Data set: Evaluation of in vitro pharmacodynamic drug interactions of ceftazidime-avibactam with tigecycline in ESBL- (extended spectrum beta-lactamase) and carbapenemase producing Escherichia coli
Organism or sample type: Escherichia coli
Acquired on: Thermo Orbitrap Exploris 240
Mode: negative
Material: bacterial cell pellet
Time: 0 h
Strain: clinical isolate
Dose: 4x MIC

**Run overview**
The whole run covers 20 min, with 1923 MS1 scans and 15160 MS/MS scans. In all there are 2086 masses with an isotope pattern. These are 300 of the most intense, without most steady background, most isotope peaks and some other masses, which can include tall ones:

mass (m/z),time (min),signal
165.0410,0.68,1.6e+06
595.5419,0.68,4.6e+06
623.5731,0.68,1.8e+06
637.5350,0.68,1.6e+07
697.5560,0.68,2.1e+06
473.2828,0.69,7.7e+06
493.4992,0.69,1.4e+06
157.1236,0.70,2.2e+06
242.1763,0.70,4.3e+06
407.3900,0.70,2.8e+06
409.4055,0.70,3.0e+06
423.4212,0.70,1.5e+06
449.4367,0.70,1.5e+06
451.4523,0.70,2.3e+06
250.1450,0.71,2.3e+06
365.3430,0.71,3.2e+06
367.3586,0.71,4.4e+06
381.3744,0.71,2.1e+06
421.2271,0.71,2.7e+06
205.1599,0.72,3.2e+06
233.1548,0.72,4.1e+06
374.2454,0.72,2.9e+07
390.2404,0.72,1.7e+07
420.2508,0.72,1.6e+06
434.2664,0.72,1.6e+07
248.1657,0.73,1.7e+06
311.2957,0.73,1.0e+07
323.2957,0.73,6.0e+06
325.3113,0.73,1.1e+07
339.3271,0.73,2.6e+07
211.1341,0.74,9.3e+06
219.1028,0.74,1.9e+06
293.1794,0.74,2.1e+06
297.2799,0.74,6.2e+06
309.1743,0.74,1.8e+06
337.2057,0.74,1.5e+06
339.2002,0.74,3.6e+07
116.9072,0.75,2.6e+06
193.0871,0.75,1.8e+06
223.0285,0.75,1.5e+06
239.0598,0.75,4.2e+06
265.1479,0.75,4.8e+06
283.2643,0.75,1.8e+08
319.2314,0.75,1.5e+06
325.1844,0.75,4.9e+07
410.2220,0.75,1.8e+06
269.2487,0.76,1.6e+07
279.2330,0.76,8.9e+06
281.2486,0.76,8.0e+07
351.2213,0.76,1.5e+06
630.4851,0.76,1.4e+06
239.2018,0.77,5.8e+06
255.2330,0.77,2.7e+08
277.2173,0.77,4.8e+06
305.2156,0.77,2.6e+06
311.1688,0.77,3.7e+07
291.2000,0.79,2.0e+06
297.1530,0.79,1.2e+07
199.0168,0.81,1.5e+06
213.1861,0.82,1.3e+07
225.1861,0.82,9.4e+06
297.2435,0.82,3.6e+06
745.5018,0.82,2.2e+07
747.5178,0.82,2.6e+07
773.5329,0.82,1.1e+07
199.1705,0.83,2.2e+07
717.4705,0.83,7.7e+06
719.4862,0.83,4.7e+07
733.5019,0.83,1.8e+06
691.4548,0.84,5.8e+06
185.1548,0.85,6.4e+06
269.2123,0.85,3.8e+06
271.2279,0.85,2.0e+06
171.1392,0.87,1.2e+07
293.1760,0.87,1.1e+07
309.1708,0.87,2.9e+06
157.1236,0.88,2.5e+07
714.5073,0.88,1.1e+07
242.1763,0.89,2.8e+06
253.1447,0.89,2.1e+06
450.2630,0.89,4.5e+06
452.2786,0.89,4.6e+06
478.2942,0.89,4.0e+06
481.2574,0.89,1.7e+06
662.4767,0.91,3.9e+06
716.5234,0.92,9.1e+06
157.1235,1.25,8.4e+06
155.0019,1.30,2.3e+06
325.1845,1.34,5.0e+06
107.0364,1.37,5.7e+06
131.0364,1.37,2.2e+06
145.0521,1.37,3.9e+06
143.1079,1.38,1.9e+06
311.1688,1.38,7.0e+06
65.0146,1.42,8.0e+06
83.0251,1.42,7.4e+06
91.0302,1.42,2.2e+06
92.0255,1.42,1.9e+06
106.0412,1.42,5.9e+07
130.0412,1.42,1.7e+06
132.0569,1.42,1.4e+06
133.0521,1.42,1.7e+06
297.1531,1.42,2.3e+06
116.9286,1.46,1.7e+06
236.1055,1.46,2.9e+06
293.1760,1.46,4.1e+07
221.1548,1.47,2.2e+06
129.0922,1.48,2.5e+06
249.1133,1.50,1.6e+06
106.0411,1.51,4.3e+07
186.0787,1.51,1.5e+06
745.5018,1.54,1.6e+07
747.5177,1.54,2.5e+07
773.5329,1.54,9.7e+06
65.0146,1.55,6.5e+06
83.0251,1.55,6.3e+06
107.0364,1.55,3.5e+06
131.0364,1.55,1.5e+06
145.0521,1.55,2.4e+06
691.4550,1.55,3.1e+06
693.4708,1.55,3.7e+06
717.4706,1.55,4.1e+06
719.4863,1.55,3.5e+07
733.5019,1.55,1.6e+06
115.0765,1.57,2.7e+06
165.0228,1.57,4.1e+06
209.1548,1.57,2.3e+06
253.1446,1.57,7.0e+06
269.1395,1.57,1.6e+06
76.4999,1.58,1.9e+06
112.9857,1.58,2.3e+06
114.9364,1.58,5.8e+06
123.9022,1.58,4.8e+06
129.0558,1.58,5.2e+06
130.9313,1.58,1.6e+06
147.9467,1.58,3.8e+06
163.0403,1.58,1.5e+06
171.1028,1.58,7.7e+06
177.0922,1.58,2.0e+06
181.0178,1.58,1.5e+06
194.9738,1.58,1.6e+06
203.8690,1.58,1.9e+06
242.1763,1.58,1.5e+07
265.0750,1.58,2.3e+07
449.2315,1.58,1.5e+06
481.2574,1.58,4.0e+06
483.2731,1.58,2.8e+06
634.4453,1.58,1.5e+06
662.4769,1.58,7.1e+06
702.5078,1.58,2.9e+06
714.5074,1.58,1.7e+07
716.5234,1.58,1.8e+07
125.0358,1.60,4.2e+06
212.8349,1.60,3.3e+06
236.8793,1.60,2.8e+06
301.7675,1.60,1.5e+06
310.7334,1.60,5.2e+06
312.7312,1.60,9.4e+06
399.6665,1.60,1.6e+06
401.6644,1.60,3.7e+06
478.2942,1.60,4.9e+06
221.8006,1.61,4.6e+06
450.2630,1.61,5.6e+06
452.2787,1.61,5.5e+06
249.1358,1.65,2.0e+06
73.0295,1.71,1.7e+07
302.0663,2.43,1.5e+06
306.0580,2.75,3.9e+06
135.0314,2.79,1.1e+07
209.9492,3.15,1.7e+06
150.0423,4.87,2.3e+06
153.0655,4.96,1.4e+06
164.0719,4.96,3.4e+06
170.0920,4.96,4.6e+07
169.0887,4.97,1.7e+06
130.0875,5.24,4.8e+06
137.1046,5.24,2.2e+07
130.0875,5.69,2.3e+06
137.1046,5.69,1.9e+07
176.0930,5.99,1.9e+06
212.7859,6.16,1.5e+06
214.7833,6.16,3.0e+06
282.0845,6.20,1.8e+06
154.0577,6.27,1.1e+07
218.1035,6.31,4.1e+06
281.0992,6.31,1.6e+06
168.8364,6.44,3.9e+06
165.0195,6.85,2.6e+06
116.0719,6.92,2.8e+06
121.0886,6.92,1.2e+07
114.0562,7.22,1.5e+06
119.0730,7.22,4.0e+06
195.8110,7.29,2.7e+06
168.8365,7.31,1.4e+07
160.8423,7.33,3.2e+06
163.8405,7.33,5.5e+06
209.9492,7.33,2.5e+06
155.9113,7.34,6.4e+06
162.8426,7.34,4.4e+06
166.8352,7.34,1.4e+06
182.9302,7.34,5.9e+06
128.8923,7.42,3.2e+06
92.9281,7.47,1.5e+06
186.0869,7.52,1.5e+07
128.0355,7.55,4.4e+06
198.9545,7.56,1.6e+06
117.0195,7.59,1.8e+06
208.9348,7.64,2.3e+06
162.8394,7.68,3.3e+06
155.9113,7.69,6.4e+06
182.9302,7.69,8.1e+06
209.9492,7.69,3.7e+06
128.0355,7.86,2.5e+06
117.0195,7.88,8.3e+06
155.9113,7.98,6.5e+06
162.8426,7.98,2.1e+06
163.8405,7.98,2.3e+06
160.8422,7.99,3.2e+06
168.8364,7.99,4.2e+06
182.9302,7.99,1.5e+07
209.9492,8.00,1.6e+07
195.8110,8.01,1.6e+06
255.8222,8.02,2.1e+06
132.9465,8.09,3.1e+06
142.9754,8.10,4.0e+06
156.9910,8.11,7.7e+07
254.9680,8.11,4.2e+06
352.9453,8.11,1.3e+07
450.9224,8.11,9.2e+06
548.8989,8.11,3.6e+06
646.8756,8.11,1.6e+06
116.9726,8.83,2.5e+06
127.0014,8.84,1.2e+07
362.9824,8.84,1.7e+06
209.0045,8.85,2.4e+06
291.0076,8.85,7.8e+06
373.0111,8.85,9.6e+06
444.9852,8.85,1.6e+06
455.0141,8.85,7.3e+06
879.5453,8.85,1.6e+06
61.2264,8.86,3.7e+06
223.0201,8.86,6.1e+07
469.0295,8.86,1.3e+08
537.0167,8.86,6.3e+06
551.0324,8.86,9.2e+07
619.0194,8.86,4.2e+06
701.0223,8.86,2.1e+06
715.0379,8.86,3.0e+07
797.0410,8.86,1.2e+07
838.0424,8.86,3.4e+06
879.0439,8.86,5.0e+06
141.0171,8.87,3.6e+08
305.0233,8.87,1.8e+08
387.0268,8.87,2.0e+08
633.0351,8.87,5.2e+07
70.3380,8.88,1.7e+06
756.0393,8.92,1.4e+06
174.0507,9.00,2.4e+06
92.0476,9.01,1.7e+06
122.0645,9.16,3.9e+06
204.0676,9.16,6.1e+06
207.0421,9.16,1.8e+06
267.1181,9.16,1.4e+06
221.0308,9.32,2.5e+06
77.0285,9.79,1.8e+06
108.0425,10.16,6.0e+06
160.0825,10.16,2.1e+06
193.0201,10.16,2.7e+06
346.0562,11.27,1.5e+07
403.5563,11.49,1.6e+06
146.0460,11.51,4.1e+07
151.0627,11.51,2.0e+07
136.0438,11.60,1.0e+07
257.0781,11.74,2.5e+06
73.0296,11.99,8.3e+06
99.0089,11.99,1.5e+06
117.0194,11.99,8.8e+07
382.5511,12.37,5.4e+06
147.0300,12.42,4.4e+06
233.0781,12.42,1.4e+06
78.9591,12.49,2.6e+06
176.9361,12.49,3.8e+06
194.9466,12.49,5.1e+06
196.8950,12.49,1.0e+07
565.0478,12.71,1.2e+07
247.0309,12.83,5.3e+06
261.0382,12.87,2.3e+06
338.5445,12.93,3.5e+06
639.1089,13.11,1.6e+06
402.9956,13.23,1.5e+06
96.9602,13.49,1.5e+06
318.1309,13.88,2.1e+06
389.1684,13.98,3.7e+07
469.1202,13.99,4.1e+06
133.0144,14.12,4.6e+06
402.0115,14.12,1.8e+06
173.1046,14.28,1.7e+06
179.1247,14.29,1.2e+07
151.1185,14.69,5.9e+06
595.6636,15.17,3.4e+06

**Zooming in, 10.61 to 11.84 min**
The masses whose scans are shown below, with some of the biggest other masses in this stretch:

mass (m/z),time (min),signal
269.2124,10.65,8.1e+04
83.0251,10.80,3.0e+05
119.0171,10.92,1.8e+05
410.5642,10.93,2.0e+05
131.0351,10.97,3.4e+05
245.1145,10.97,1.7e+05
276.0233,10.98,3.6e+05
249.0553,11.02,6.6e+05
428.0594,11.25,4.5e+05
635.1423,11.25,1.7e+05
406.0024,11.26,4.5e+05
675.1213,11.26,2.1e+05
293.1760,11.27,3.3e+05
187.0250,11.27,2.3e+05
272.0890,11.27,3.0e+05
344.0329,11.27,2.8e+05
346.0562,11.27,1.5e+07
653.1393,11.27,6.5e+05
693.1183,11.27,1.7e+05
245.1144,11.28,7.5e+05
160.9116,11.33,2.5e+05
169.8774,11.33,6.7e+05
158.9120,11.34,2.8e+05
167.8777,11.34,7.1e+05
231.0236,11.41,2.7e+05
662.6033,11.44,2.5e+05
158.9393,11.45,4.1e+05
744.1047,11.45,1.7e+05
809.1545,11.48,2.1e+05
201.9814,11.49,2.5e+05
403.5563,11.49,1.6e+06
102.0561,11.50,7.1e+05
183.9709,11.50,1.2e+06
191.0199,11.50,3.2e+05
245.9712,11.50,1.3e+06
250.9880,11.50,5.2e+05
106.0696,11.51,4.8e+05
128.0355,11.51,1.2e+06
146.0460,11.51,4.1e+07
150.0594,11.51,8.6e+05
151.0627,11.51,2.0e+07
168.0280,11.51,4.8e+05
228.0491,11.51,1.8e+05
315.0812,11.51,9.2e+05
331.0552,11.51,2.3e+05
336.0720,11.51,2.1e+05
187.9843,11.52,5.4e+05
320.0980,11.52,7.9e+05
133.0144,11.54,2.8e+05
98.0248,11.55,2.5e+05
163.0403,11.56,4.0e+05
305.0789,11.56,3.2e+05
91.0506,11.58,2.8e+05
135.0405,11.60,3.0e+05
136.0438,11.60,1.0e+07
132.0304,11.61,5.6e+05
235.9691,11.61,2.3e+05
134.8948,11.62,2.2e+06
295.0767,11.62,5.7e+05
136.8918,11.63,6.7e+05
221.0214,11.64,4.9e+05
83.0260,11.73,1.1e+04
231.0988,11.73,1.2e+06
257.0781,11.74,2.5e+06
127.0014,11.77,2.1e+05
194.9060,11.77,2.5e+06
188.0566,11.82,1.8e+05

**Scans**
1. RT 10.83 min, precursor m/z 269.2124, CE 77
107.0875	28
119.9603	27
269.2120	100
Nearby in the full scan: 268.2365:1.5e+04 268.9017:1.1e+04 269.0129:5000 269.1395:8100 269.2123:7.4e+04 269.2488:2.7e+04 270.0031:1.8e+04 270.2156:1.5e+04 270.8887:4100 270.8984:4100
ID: The ion is C16H29O3-. May be an in-source fragment.
Fragment ions: 107.0875 = C8H11-; 269.2120 = precursor

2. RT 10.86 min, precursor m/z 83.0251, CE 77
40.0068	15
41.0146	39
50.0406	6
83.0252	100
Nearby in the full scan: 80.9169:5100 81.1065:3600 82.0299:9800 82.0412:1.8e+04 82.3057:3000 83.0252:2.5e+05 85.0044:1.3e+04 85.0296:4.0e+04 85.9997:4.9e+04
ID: The ion is C3H3N2O-.
Chance of each structure for C3H4N2O [M-H]-: 1,3-Dihydroimidazol-2-one, O=c1[nH]cc[nH]1: 28%; Cyanoacetamide, N#CCC(N)=O: 5%; 4H-1,3-oxazol-5-imine, N=C1CN=CO1: 4%; none of these: 63%

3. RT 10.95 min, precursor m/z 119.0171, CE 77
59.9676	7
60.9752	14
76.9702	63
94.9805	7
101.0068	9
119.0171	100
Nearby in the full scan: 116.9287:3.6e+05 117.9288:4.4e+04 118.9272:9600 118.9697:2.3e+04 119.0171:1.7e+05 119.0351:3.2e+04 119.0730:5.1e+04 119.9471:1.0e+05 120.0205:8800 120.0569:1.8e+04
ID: Best ion formula, uncertain: C4H7O2S-.
Fragment ions: 60.9752 = CHOS- (C3H6O lost); 76.9702 = CHO2S- (C3H6 lost); 101.0068 = C4H5OS- (H2O lost); 119.0171 = precursor

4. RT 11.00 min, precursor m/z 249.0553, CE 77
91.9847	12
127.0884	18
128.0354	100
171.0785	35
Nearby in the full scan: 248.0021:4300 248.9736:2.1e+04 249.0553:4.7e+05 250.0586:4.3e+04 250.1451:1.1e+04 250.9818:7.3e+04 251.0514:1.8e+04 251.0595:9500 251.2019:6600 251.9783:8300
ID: C8H14N2O5S, seen as [M-H]-; assigned to gamma-Glutamylcysteine, NC(CCC(=O)NC(CS)C(=O)O)C(=O)O.
Chance of each structure for C8H14N2O5S [M-H]-: gamma-Glutamylcysteine, NC(CCC(=O)NC(CS)C(=O)O)C(=O)O: 91%; none of these: 9%
Fragment ions: 127.0884 = C6H11N2O-; 128.0354 = C5H6NO3-; 171.0785 = C7H11N2O3- (CH2O2S lost)

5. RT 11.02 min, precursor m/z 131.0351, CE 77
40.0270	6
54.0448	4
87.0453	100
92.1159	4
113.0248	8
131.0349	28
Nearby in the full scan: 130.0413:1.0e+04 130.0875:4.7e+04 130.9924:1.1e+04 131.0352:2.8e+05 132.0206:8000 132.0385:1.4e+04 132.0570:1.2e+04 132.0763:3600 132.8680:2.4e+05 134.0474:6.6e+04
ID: The ion is C5H7O4-.
Fragment ions: 87.0453 = C4H7O2- (CO2 lost); 113.0248 = C5H5O3- (H2O lost); 131.0349 = precursor

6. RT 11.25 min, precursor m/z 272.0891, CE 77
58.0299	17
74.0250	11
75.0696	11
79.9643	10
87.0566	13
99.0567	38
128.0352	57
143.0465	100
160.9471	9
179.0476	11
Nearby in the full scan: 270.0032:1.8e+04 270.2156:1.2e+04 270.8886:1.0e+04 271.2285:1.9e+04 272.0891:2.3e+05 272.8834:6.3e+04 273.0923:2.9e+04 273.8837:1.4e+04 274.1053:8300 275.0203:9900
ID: The ion is C10H14N3O6-.
Fragment ions: 58.0299 = C2H4NO-; 74.0250 = C2H4NO2-; 87.0566 = C3H7N2O-; 99.0567 = C4H7N2O-; 128.0352 = C5H6NO3-; 143.0465 = C5H7N2O3-

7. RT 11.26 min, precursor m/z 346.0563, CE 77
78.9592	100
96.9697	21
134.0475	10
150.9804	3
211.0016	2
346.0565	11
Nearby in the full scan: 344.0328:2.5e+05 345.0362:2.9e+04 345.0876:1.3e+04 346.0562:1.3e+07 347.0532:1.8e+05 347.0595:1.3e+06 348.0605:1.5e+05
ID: Putatively adenosine 5'-monophosphate (C10H14N5O7P, [M-H]-): Nc1ncnc2c1ncn2C1OC(COP(=O)(O)O)C(O)C1O Ambiguous: 3'-AMP (Nc1ncnc2c1ncn2C1OC(CO)C(OP(=O)(O)O)C1O) fits too.
Fragment ions: 78.9592 = O3P-; 96.9697 = H2O4P-; 134.0475 = C5H4N5-; 150.9804 = C3H4O5P-; 211.0016 = C5H8O7P-; 346.0565 = precursor

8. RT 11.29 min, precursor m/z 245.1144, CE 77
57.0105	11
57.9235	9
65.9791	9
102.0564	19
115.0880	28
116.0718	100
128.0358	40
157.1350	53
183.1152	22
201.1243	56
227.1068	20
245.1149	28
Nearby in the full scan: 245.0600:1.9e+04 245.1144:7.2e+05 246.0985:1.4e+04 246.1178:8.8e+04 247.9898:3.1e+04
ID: Val-Glu, C10H18N2O5, [M-H]-, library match (level 2). SMILES CC(C)C(N)C(=O)NC(CCC(=O)O)C(=O)O.
Fragment ions: 102.0564 = C4H8NO2-; 115.0880 = C5H11N2O-; 116.0718 = C5H10NO2-; 128.0358 = C5H6NO3-; 157.1350 = C8H17N2O- (C2O4 lost); 201.1243 = C9H17N2O3- (CO2 lost); 245.1149 = precursor

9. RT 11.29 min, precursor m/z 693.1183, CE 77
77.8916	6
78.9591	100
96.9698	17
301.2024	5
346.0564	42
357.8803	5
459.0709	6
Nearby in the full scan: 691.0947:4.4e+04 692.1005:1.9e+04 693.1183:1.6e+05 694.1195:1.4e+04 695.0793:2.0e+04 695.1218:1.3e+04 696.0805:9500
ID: Comes out with scan 7, and together they fit one molecule, C10H14N5O7P, as [M-H]- there and [2M-H]- here. The ion is then C20H27N10O14P2-.
Fragment ions: 78.9591 = O3P-; 96.9698 = H2O4P-

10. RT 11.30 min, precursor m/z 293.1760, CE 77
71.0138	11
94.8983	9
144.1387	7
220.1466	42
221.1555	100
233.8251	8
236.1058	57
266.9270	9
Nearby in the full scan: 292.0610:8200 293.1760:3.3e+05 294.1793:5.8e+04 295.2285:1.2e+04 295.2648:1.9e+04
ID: The ion is C17H25O4-.
Fragment ions: 71.0138 = C3H3O2-; 220.1466 = C14H20O2-•; 221.1555 = C14H21O2- (C3H4O2 lost); 236.1058 = C13H16O4-•

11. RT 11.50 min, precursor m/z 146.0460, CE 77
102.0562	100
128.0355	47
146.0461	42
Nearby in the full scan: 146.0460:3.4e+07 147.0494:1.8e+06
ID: C5H9NO4, seen as [M-H]-; assigned to glutamic acid, NC(CCC(=O)O)C(=O)O. Class: Carboxylic acids and derivatives.
Chance of each structure for C5H9NO4 [M-H]-: glutamic acid, NC(CCC(=O)O)C(=O)O: 96%; none of these: 4%
Fragment ions: 102.0562 = C4H8NO2- (CO2 lost); 128.0355 = C5H6NO3- (H2O lost); 146.0461 = precursor

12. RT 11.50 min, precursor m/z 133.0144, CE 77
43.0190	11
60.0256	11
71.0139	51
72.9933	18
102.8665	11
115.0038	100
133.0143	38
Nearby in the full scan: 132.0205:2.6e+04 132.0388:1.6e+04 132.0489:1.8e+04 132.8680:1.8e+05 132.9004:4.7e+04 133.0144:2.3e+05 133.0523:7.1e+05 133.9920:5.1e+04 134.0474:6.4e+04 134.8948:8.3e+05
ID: The ion is C4H5O5-.
Fragment ions: 43.0190 = C2H3O- (C2H2O4 lost); 71.0139 = C3H3O2- (CH2O3 lost); 72.9933 = C2HO3- (C2H4O2 lost); 115.0038 = C4H3O4- (H2O lost); 133.0143 = precursor

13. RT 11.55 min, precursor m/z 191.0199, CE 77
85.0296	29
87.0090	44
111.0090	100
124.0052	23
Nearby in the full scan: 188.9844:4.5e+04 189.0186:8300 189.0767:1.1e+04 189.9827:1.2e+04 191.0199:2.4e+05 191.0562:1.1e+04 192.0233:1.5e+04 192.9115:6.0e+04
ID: The ion is C6H7O7-. Class: Carboxylic acids and derivatives.
Fragment ions: 85.0296 = C4H5O2-; 87.0090 = C3H3O3-; 111.0090 = C5H3O3- (CH4O4 lost)

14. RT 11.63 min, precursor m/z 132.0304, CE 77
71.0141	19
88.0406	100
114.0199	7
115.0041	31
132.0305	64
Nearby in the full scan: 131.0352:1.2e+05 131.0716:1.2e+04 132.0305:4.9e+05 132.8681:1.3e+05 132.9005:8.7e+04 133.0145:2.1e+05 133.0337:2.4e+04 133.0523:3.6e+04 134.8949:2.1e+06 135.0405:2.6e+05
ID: C4H7NO4, seen as [M-H]-; assigned to Aspartic acid, NC(CC(=O)O)C(=O)O.
Chance of each structure for C4H7NO4 [M-H]-: Aspartic acid, NC(CC(=O)O)C(=O)O: 97%; none of these: 3%
Fragment ions: 71.0141 = C3H3O2- (CH3NO2 lost); 88.0406 = C3H6NO2- (CO2 lost); 114.0199 = C4H4NO3- (H2O lost); 115.0041 = C4H3O4- (NH3 lost); 132.0305 = precursor

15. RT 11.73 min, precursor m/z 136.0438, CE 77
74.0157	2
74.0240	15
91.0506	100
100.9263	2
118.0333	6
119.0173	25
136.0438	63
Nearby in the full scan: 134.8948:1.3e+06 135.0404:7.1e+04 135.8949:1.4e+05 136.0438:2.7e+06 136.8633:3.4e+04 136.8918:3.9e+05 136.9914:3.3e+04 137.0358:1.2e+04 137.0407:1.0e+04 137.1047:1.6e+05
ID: Best ion formula, uncertain: C4H10NO2S-.

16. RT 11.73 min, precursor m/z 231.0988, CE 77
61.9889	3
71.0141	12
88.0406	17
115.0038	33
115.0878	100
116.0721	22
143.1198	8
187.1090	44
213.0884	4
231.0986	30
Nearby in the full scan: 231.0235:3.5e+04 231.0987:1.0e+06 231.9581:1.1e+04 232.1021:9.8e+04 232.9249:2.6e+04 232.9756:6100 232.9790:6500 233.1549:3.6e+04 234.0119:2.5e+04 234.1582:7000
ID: The ion is C9H15N2O5-.
Fragment ions: 71.0141 = C3H3O2-; 88.0406 = C3H6NO2-; 115.0038 = C4H3O4-; 115.0878 = C5H11N2O-; 116.0721 = C5H10NO2-; 143.1198 = C7H15N2O- (C2O4 lost); 187.1090 = C8H15N2O3- (CO2 lost); 213.0884 = C9H13N2O4- (H2O lost); 231.0986 = precursor

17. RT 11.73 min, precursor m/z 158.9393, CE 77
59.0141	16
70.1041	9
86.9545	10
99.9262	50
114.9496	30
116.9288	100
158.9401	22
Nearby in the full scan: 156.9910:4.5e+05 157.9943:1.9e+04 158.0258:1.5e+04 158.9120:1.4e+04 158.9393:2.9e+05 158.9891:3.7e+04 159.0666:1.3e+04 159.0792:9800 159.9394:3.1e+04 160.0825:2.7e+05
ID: Likely inorganic or metal-containing ion.

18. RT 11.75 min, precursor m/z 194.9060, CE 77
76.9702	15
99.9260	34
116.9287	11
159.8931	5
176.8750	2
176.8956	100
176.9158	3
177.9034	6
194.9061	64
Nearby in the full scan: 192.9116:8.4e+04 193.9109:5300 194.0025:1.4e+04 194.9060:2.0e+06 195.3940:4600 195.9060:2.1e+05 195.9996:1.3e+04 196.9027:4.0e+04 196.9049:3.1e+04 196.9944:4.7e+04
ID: Likely inorganic or metal-containing ion.

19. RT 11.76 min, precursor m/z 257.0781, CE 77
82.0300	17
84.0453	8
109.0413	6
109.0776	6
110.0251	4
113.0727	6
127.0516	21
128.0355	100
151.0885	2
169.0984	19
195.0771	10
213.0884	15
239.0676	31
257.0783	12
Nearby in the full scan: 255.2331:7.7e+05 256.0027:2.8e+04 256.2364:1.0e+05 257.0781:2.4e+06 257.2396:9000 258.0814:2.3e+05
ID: The ion is C10H13N2O6-.
Fragment ions: 82.0300 = C4H4NO-; 84.0453 = C4H6NO-; 109.0413 = C5H5N2O-; 109.0776 = C6H9N2-; 110.0251 = C5H4NO2-; 113.0727 = C5H9N2O-; 127.0516 = C5H7N2O2-; 128.0355 = C5H6NO3-; 169.0984 = C8H13N2O2- (C2O4 lost); 195.0771 = C9H11N2O3- (CH2O3 lost); 213.0884 = C9H13N2O4- (CO2 lost); 239.0676 = C10H11N2O5- (H2O lost); 257.0783 = precursor

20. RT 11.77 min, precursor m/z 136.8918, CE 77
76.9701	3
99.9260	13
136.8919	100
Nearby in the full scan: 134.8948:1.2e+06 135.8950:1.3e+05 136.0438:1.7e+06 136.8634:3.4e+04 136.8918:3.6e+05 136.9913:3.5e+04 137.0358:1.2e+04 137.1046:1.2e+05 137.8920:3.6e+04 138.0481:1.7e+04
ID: Likely inorganic or metal-containing ion. This scan alone may not settle the call.

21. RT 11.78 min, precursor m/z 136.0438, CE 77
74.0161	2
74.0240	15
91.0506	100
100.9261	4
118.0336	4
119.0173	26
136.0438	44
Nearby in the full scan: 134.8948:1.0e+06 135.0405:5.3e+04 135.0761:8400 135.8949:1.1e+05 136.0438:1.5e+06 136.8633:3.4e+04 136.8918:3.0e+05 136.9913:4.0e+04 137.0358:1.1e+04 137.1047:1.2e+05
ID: Best ion formula, uncertain: C4H10NO2S-.

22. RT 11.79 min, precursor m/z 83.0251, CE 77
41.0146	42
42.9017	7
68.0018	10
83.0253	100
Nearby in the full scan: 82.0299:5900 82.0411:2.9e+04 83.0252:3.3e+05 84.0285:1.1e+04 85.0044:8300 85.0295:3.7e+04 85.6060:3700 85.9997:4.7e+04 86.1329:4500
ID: Ion C3H3N2O-, likely [M-H]- of C3H4N2O; structure open.
Chance of each structure for C3H4N2O [M-H]-: 1,3-Dihydroimidazol-2-one, O=c1[nH]cc[nH]1: 28%; Cyanoacetamide, N#CCC(N)=O: 4%; none of these: 68%
Fragment ions: 68.0018 = C2N2O-•; 83.0253 = precursor

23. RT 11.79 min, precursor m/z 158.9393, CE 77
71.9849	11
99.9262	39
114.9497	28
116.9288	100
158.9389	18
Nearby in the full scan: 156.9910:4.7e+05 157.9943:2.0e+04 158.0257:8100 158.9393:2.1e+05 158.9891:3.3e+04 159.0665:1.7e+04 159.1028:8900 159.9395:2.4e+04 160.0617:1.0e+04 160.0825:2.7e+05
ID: Likely metal adduct ion.

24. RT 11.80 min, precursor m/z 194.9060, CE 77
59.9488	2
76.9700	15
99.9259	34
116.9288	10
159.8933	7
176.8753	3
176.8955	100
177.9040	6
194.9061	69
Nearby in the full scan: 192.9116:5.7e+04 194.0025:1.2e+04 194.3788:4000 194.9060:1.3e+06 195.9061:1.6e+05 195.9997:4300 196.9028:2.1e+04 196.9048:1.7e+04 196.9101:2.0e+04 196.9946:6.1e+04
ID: Likely inorganic or metal-containing ion.

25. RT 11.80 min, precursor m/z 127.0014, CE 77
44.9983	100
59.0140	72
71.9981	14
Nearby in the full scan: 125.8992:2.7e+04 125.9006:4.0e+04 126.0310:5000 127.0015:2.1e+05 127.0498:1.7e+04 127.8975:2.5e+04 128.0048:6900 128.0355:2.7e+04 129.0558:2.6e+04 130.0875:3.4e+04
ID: Probably not a sample metabolite as such: salt cluster ion, C3H4O4Na-. This scan alone may not settle the call.

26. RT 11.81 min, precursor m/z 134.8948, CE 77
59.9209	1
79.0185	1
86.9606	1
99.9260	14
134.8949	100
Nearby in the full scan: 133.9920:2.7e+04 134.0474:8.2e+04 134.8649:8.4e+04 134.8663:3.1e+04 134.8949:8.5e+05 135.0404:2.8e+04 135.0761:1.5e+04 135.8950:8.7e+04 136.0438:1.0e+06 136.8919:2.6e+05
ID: Likely inorganic or metal-containing ion.

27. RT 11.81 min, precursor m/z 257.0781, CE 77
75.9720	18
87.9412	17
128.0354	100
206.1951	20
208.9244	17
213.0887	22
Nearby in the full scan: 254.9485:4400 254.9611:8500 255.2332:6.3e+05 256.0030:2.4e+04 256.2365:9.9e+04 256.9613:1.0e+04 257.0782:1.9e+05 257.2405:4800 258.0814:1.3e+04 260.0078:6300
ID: Best ion formula, uncertain: C10H13N2O6-.
Fragment ions: 128.0354 = C5H6NO3-; 213.0887 = C9H13N2O4- (CO2 lost)

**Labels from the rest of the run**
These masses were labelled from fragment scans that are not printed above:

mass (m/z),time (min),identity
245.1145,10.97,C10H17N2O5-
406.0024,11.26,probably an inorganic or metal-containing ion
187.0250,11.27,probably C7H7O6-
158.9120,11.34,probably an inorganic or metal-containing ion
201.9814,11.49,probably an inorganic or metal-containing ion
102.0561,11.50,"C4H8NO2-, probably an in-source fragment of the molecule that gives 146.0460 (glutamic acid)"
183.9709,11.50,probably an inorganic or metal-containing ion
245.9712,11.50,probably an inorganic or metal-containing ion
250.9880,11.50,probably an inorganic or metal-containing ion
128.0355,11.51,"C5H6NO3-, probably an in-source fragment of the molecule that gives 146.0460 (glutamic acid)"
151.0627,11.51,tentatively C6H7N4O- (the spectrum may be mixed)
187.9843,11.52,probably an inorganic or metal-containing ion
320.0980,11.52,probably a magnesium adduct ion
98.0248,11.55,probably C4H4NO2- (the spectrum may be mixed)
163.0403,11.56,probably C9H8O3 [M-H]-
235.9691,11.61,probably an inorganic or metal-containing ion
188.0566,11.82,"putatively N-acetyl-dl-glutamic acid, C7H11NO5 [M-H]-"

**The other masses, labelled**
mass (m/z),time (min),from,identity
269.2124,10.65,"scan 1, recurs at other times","probably C16H29O3- (perhaps background, or a peak's tail)"
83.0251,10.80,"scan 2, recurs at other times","C3H3N2O- (perhaps background, or a peak's tail)"
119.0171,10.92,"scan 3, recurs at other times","tentatively C4H7O2S- (perhaps background, or a peak's tail)"
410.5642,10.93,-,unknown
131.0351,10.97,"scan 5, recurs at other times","C5H7O4- (perhaps background, or a peak's tail)"
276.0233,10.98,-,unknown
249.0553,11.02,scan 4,"gamma-Glutamylcysteine, C8H14N2O5S [M-H]-"
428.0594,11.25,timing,probably [M-H+CH3COONa]- of the molecule that gives 346.0562 (putatively adenosine 5'-monophosphate or an isomer)
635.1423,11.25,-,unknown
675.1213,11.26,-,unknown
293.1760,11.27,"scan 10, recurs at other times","C17H25O4- (perhaps background, or a peak's tail)"
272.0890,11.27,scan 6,C10H14N3O6-
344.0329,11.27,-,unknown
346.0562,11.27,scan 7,"putatively adenosine 5'-monophosphate or an isomer, C10H14N5O7P [M-H]-"
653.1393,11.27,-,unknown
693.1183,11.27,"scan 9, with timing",probably [2M-H]- of the molecule that gives 346.0562 (putatively adenosine 5'-monophosphate or an isomer)
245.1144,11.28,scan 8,"putatively Val-Glu, C10H18N2O5 [M-H]-"
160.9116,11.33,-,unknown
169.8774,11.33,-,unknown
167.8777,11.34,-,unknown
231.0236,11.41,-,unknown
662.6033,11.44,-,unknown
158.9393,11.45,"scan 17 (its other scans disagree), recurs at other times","probably an inorganic or metal-containing ion (perhaps background, or a peak's tail)"
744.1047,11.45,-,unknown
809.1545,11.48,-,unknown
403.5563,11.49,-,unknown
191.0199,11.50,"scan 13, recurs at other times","C6H7O7- (perhaps background, or a peak's tail)"
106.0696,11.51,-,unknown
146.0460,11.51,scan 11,"glutamic acid, C5H9NO4 [M-H]-"
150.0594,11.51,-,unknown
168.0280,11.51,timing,probably [M+Na-2H]- of the molecule that gives 146.0460 (glutamic acid)
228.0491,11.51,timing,probably [M-H+CH3COONa]- of the molecule that gives 146.0460 (glutamic acid)
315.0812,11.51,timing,probably [2M+Na-2H]- of the molecule that gives 146.0460 (glutamic acid)
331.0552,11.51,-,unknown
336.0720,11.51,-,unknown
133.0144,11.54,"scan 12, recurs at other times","C4H5O5- (perhaps background, or a peak's tail)"
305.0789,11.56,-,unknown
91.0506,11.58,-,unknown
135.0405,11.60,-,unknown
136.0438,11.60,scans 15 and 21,tentatively C4H10NO2S-
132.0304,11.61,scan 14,"Aspartic acid, C4H7NO4 [M-H]-"
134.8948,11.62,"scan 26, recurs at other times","probably an inorganic or metal-containing ion (perhaps background, or a peak's tail)"
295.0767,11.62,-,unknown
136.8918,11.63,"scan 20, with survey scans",probably an isotope peak of 134.8948
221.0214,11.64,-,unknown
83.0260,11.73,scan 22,probably C3H4N2O [M-H]-
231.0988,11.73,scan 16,C9H15N2O5-
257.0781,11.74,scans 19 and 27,C10H13N2O6-
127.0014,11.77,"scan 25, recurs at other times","probably a salt cluster ion (perhaps background, or a peak's tail)"
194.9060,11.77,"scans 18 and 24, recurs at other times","probably an inorganic or metal-containing ion (perhaps background, or a peak's tail)"

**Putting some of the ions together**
- At 11.27 min, 3 masses probably come from one molecule, putatively adenosine 5'-monophosphate or an isomer (C10H14N5O7P): 346.0562 [M-H]-, 428.0594 [M-H+CH3COONa]- and 693.1183 [2M-H]-.
- At 11.51 min, 6 masses probably come from one molecule, glutamic acid (C5H9NO4): 146.0460 [M-H]-, 168.0280 [M+Na-2H]-, 228.0491 [M-H+CH3COONa]-, 315.0812 [2M+Na-2H]-, 102.0561 fragment and 128.0355 fragment.